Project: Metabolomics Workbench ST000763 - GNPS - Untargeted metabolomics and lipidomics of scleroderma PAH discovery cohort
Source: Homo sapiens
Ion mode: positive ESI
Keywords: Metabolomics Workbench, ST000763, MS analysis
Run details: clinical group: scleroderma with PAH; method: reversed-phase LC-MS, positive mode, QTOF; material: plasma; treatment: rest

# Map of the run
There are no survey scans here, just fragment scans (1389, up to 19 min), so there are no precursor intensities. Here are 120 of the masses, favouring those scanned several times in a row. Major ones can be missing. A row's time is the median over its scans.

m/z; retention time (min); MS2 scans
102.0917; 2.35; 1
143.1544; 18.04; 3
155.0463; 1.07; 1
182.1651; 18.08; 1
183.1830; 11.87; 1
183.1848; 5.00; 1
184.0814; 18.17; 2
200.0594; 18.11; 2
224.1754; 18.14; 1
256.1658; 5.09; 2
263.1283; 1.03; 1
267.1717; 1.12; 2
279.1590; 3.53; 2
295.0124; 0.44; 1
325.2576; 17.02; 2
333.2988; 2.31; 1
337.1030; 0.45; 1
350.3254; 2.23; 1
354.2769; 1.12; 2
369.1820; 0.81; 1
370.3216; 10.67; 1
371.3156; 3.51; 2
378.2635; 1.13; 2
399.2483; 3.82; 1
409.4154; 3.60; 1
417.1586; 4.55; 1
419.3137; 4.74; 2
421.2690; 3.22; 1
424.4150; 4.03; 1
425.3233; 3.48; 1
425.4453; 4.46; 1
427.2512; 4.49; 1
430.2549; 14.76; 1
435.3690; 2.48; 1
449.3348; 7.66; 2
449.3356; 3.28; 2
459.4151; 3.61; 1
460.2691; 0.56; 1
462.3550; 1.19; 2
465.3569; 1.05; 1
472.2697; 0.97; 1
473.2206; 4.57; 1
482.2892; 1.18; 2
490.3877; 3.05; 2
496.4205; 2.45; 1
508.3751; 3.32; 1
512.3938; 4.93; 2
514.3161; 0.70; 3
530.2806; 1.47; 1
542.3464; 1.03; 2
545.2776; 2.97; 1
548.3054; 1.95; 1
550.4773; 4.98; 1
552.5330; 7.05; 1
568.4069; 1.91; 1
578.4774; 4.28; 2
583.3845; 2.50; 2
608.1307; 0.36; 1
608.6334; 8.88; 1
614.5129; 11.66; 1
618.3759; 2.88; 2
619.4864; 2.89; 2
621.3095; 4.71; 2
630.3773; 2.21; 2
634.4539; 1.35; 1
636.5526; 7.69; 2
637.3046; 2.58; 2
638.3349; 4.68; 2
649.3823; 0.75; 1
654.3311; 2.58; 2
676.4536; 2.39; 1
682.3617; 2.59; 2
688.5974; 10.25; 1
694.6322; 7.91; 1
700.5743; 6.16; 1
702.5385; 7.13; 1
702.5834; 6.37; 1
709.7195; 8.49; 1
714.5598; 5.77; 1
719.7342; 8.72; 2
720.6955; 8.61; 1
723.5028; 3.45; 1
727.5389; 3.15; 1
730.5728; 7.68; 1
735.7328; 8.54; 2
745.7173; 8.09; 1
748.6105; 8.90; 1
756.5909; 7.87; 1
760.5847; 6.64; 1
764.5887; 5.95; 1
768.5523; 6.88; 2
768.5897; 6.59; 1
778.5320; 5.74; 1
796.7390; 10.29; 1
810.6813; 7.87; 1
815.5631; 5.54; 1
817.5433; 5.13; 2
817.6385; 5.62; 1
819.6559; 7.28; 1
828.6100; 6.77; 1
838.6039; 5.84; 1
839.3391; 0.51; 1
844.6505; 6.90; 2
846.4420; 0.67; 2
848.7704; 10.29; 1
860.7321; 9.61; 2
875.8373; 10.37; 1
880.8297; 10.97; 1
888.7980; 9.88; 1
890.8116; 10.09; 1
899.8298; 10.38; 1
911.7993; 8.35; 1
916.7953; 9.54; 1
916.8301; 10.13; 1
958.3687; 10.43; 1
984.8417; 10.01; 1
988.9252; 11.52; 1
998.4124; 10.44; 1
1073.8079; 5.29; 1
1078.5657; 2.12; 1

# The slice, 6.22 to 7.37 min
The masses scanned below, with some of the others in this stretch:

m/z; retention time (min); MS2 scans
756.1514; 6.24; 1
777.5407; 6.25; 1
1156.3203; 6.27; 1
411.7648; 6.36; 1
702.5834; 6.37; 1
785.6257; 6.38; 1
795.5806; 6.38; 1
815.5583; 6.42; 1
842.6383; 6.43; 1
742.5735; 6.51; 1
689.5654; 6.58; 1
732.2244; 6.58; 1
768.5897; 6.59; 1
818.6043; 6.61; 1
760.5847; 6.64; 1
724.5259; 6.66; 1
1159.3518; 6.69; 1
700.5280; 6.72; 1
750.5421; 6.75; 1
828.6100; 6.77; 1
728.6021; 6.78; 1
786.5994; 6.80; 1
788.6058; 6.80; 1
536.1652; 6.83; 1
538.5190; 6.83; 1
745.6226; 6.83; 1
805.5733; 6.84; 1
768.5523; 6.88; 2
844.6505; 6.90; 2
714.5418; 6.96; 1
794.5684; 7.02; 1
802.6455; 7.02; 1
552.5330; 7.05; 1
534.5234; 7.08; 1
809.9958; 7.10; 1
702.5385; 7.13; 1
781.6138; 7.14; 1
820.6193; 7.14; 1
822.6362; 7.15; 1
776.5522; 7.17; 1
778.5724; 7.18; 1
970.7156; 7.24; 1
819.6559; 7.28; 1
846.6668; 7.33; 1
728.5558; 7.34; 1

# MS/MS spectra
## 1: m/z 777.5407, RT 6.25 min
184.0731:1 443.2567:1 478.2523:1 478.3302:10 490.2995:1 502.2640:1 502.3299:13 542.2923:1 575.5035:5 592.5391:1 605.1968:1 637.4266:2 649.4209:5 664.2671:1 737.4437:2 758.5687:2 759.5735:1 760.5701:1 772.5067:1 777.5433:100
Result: Tentatively the lipid PS 34:2 (C40H74NO10P, [M+NH4]+). A better scan would help confirm this. (p = 0.68).
Peak assignments: 184.0731 C5H15NO4P+; 443.2567 C23H40O6P+; 478.3302 C24H49NO6P+; 502.3299 C26H49NO6P+; 777.5433 C40H78N2O10P+ (precursor)

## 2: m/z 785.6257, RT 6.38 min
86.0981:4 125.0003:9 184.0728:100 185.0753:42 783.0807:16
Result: Ion formula probably C45H87NO7P+.

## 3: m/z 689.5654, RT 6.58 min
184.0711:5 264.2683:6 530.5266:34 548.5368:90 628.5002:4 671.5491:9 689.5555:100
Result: Reads as inorganic or metal-containing ion. (p = 0.80)

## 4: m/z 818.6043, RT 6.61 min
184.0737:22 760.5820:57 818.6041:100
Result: Tentatively the lipid PC O-40:7 (C48H84NO7P, [M+H]+). (p = 0.70).
Peak assignments: 184.0737 C5H15NO4P+; 760.5820 C46H81O6P+•; 818.6041 C48H85NO7P+ (precursor)

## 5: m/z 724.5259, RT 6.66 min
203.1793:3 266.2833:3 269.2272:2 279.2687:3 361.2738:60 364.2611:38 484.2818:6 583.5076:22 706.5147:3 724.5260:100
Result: Tentatively the lipid PE O-36:5 (C41H74NO7P, [M+H]+). (p = 0.59).
Peak assignments: 203.1793 C15H23+; 266.2833 C18H36N+; 279.2687 C19H35O+; 361.2738 C23H37O3+; 364.2611 C18H39NO4P+; 484.2818 C25H43NO6P+; 583.5076 C39H67O3+; 706.5147 C41H73NO6P+; 724.5260 C41H75NO7P+ (precursor)

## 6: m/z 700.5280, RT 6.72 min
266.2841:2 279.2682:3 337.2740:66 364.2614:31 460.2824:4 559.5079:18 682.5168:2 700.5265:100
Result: Tentatively the lipid PE O-34:3 (C39H74NO7P, [M+H]+). (p = 0.58).
Peak assignments: 279.2682 C19H35O+; 337.2740 C21H37O3+; 364.2614 C18H39NO4P+; 460.2824 C23H43NO6P+; 559.5079 C37H67O3+; 700.5265 C39H75NO7P+ (precursor)

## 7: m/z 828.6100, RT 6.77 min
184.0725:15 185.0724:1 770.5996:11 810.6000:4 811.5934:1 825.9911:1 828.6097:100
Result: Tentatively the lipid PC 38:3;O (C46H86NO9P, [M+H]+). (p = 0.66).
Peak assignments: 184.0725 C5H15NO4P+; 810.6000 C46H85NO8P+; 828.6097 C46H87NO9P+ (precursor)

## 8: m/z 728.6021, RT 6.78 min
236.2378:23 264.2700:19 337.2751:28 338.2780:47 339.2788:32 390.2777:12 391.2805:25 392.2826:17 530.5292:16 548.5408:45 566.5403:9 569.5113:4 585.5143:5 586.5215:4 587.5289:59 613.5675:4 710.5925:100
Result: Ion C42H82NO8+, likely [M+H]+ of C42H81NO8; structure open. (p = 0.88). Likely class: Sphingolipids.
Peak assignments: 236.2378 C16H30N+; 264.2700 C18H34N+; 337.2751 C21H37O3+; 392.2826 C23H38NO4+; 530.5292 C36H68NO+; 548.5408 C36H70NO2+; 585.5143 C35H69O6+; 587.5289 C35H71O6+; 710.5925 C42H80NO7+

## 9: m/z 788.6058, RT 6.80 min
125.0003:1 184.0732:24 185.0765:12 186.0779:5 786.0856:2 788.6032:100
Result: The ion is C44H85NO8P+. What was isolated is the M+2 isotope of that ion. (p = 0.98)

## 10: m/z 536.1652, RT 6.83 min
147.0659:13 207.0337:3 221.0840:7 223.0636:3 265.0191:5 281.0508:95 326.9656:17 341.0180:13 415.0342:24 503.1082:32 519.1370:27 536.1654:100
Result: Reads as siloxane background ion. (p = 0.95)

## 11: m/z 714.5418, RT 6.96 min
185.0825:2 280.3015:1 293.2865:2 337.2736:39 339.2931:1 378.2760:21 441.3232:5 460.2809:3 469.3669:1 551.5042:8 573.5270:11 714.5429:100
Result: Ion formula probably C40H77NO7P+.
Peak assignments: 293.2865 C20H37O+; 337.2736 C21H37O3+; 378.2760 C19H41NO4P+; 460.2809 C23H43NO6P+; 551.5042 C35H67O4+; 573.5270 C38H69O3+; 714.5429 C40H77NO7P+ (precursor)

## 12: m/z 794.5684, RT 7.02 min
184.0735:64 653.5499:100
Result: Ion formula probably C45H81NO8P+.

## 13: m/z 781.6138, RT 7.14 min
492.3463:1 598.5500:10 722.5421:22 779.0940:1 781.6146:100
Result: The ion is C43H87N2NaO6P+.

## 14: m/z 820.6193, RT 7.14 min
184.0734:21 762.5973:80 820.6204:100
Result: Probably PC O-40:6, C48H86NO7P, as [M+H]+. (p = 0.81).
Peak assignments: 184.0734 C5H15NO4P+; 762.5973 C46H83O6P+•; 820.6204 C48H87NO7P+ (precursor)

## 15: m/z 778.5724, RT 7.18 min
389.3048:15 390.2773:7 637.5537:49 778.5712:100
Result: The ion is C45H81NO7P+.

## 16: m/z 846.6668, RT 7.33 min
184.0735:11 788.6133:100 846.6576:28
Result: Ion formula probably C46H93N3O8P+. This ion alone may not settle the call. (p = 0.56).
Peak assignments: 184.0735 C5H15NO4P+; 788.6133 C44H87NO8P+

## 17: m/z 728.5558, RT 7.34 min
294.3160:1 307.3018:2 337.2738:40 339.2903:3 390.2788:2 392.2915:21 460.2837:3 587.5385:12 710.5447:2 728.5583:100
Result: Tentatively the lipid PE O-36:3 (C41H78NO7P, [M+H]+). (p = 0.52).
Peak assignments: 307.3018 C21H39O+; 337.2738 C21H37O3+; 339.2903 C21H39O3+; 392.2915 C20H43NO4P+; 460.2837 C23H43NO6P+; 587.5385 C39H71O3+; 710.5447 C41H77NO6P+; 728.5583 C41H79NO7P+ (precursor)

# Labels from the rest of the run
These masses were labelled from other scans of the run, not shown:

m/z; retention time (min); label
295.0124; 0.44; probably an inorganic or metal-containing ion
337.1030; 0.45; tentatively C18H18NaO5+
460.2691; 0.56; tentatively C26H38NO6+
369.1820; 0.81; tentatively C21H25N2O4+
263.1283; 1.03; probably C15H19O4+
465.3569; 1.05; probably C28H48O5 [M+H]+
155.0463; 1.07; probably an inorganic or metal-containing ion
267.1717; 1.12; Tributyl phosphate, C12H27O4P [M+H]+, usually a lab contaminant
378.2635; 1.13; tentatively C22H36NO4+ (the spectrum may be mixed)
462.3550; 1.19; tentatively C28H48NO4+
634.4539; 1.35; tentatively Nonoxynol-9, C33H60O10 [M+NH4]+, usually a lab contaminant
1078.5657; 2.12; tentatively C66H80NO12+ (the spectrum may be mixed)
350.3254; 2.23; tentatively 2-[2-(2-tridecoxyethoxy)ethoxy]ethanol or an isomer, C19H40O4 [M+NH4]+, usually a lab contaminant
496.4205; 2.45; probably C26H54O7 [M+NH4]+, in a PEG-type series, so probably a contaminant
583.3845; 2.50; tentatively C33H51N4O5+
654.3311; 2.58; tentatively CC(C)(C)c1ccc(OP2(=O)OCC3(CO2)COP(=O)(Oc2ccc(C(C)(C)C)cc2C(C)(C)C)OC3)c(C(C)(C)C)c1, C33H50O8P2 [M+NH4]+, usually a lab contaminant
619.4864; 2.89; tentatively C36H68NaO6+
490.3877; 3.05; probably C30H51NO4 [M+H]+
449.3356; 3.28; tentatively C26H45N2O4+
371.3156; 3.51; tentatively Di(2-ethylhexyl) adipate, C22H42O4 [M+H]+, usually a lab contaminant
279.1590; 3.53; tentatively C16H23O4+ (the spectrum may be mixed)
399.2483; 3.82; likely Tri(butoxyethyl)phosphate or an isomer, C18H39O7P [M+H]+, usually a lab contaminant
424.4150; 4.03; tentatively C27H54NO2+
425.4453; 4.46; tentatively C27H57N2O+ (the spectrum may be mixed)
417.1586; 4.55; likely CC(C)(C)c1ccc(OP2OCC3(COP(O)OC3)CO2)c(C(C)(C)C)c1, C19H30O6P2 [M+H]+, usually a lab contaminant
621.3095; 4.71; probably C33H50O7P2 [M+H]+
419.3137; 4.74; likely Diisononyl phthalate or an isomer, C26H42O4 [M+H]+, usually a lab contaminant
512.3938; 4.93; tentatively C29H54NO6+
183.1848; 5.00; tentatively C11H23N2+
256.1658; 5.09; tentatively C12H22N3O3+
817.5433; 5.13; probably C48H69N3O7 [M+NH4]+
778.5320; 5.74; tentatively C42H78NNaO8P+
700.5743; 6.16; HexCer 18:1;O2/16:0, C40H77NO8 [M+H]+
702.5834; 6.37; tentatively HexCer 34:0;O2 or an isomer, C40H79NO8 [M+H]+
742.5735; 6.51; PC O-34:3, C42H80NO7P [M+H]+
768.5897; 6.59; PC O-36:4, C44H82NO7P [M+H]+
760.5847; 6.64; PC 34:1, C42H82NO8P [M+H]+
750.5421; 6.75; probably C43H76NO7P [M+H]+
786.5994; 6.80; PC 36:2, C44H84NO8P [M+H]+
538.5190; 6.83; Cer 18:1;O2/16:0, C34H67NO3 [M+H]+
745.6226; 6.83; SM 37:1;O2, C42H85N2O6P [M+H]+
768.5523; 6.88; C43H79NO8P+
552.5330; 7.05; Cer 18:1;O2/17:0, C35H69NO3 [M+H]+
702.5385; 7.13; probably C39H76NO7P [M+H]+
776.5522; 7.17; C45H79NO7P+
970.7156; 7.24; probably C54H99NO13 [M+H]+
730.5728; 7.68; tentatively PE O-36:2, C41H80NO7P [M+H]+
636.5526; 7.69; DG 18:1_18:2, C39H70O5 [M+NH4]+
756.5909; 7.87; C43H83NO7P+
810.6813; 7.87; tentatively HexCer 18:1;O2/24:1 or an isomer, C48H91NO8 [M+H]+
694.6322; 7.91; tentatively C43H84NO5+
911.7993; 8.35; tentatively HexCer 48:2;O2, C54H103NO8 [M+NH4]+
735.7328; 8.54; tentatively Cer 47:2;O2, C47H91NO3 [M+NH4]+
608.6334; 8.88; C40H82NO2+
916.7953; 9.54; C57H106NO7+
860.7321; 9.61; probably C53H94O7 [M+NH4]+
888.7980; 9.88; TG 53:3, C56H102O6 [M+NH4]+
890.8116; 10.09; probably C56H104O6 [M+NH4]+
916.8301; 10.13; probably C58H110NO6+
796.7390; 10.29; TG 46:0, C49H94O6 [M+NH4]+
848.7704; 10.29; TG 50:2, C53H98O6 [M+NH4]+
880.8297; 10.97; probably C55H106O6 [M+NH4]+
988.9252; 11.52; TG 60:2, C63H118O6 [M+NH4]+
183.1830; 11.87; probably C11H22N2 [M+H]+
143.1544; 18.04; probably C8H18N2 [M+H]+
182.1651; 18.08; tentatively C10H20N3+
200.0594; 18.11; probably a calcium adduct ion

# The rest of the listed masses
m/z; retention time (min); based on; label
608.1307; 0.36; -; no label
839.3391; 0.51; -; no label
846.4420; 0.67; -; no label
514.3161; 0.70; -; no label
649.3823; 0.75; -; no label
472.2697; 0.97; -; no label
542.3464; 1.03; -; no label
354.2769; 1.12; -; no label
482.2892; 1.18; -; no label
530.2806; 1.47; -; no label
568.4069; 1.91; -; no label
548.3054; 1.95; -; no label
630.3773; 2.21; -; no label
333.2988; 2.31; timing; probably [M+H]+ of the molecule that gives 350.3254 (tentatively 2-[2-(2-tridecoxyethoxy)ethoxy]ethanol or an isomer), usually a lab contaminant
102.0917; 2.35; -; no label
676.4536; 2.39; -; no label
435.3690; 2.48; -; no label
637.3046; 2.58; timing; probably [M+H]+ of the molecule that gives 654.3311 (C33H50O8P2), usually a lab contaminant
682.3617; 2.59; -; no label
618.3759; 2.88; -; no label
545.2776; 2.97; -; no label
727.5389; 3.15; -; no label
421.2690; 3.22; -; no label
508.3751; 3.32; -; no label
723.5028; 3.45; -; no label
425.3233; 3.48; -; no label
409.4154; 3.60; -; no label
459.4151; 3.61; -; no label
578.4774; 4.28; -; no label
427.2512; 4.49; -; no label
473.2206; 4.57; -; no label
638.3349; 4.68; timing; probably [M+NH4]+ of the molecule that gives 621.3095 (C33H50O7P2)
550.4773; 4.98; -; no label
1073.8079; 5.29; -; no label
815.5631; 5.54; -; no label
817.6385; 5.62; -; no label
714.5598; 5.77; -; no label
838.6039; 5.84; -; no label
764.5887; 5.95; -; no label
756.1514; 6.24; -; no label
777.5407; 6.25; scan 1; tentatively PS 34:2, C40H74NO10P [M+NH4]+
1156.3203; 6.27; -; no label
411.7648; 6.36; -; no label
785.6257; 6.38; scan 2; perhaps an isotope peak of C45H87NO7P+
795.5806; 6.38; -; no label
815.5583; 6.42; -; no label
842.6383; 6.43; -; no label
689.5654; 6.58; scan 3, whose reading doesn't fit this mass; no label
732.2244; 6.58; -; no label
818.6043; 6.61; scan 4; tentatively PC O-40:7, C48H84NO7P [M+H]+
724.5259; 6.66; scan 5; tentatively PE O-36:5, C41H74NO7P [M+H]+
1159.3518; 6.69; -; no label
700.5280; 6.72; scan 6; tentatively PE O-34:3, C39H74NO7P [M+H]+
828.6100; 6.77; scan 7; tentatively PC 38:3;O, C46H86NO9P [M+H]+
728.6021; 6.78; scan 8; probably C42H81NO8 [M+H]+
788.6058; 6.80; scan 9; perhaps an isotope peak of C44H85NO8P+
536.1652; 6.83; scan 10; probably a siloxane background ion
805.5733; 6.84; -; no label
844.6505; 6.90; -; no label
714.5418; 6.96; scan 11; tentatively C40H77NO7P+
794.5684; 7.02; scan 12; tentatively C45H81NO8P+
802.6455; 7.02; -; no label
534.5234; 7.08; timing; probably [M+H-H2O]+ of the molecule that gives 552.5330 (Cer 18:1;O2/17:0)
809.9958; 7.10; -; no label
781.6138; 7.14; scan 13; probably C43H87N2NaO6P+
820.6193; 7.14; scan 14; likely PC O-40:6, C48H86NO7P [M+H]+
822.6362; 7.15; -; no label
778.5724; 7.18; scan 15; probably C45H81NO7P+
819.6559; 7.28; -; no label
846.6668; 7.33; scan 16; tentatively C46H93N3O8P+
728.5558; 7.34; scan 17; tentatively PE O-36:3, C41H78NO7P [M+H]+
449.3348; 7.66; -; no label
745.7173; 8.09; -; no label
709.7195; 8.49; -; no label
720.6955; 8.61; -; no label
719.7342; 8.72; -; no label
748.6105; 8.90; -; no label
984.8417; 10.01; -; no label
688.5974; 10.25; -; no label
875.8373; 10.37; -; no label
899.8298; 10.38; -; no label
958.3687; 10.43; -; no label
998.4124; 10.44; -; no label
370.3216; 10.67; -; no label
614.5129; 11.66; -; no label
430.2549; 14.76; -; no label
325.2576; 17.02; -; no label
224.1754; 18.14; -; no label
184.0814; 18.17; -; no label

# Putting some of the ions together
- At 2.23 min, 2 masses probably come from one molecule, tentatively 2-[2-(2-tridecoxyethoxy)ethoxy]ethanol or an isomer (C19H40O4), usually a lab contaminant: 350.3254 [M+NH4]+ and 333.2988 [M+H]+.
- At 2.58 min, 2 masses probably come from one molecule, tentatively CC(C)(C)c1ccc(OP2(=O)OCC3(CO2)COP(=O)(Oc2ccc(C(C)(C)C)cc2C(C)(C)C)OC3)c(C(C)(C)C)c1 (C33H50O8P2), usually a lab contaminant: 654.3311 [M+NH4]+ and 637.3046 [M+H]+.
- At 4.71 min, 2 masses probably come from one molecule, C33H50O7P2: 621.3095 [M+H]+ and 638.3349 [M+NH4]+.
- At 7.05 min, 2 masses probably come from one molecule, Cer 18:1;O2/17:0 (C35H69NO3): 552.5330 [M+H]+ and 534.5234 [M+H-H2O]+.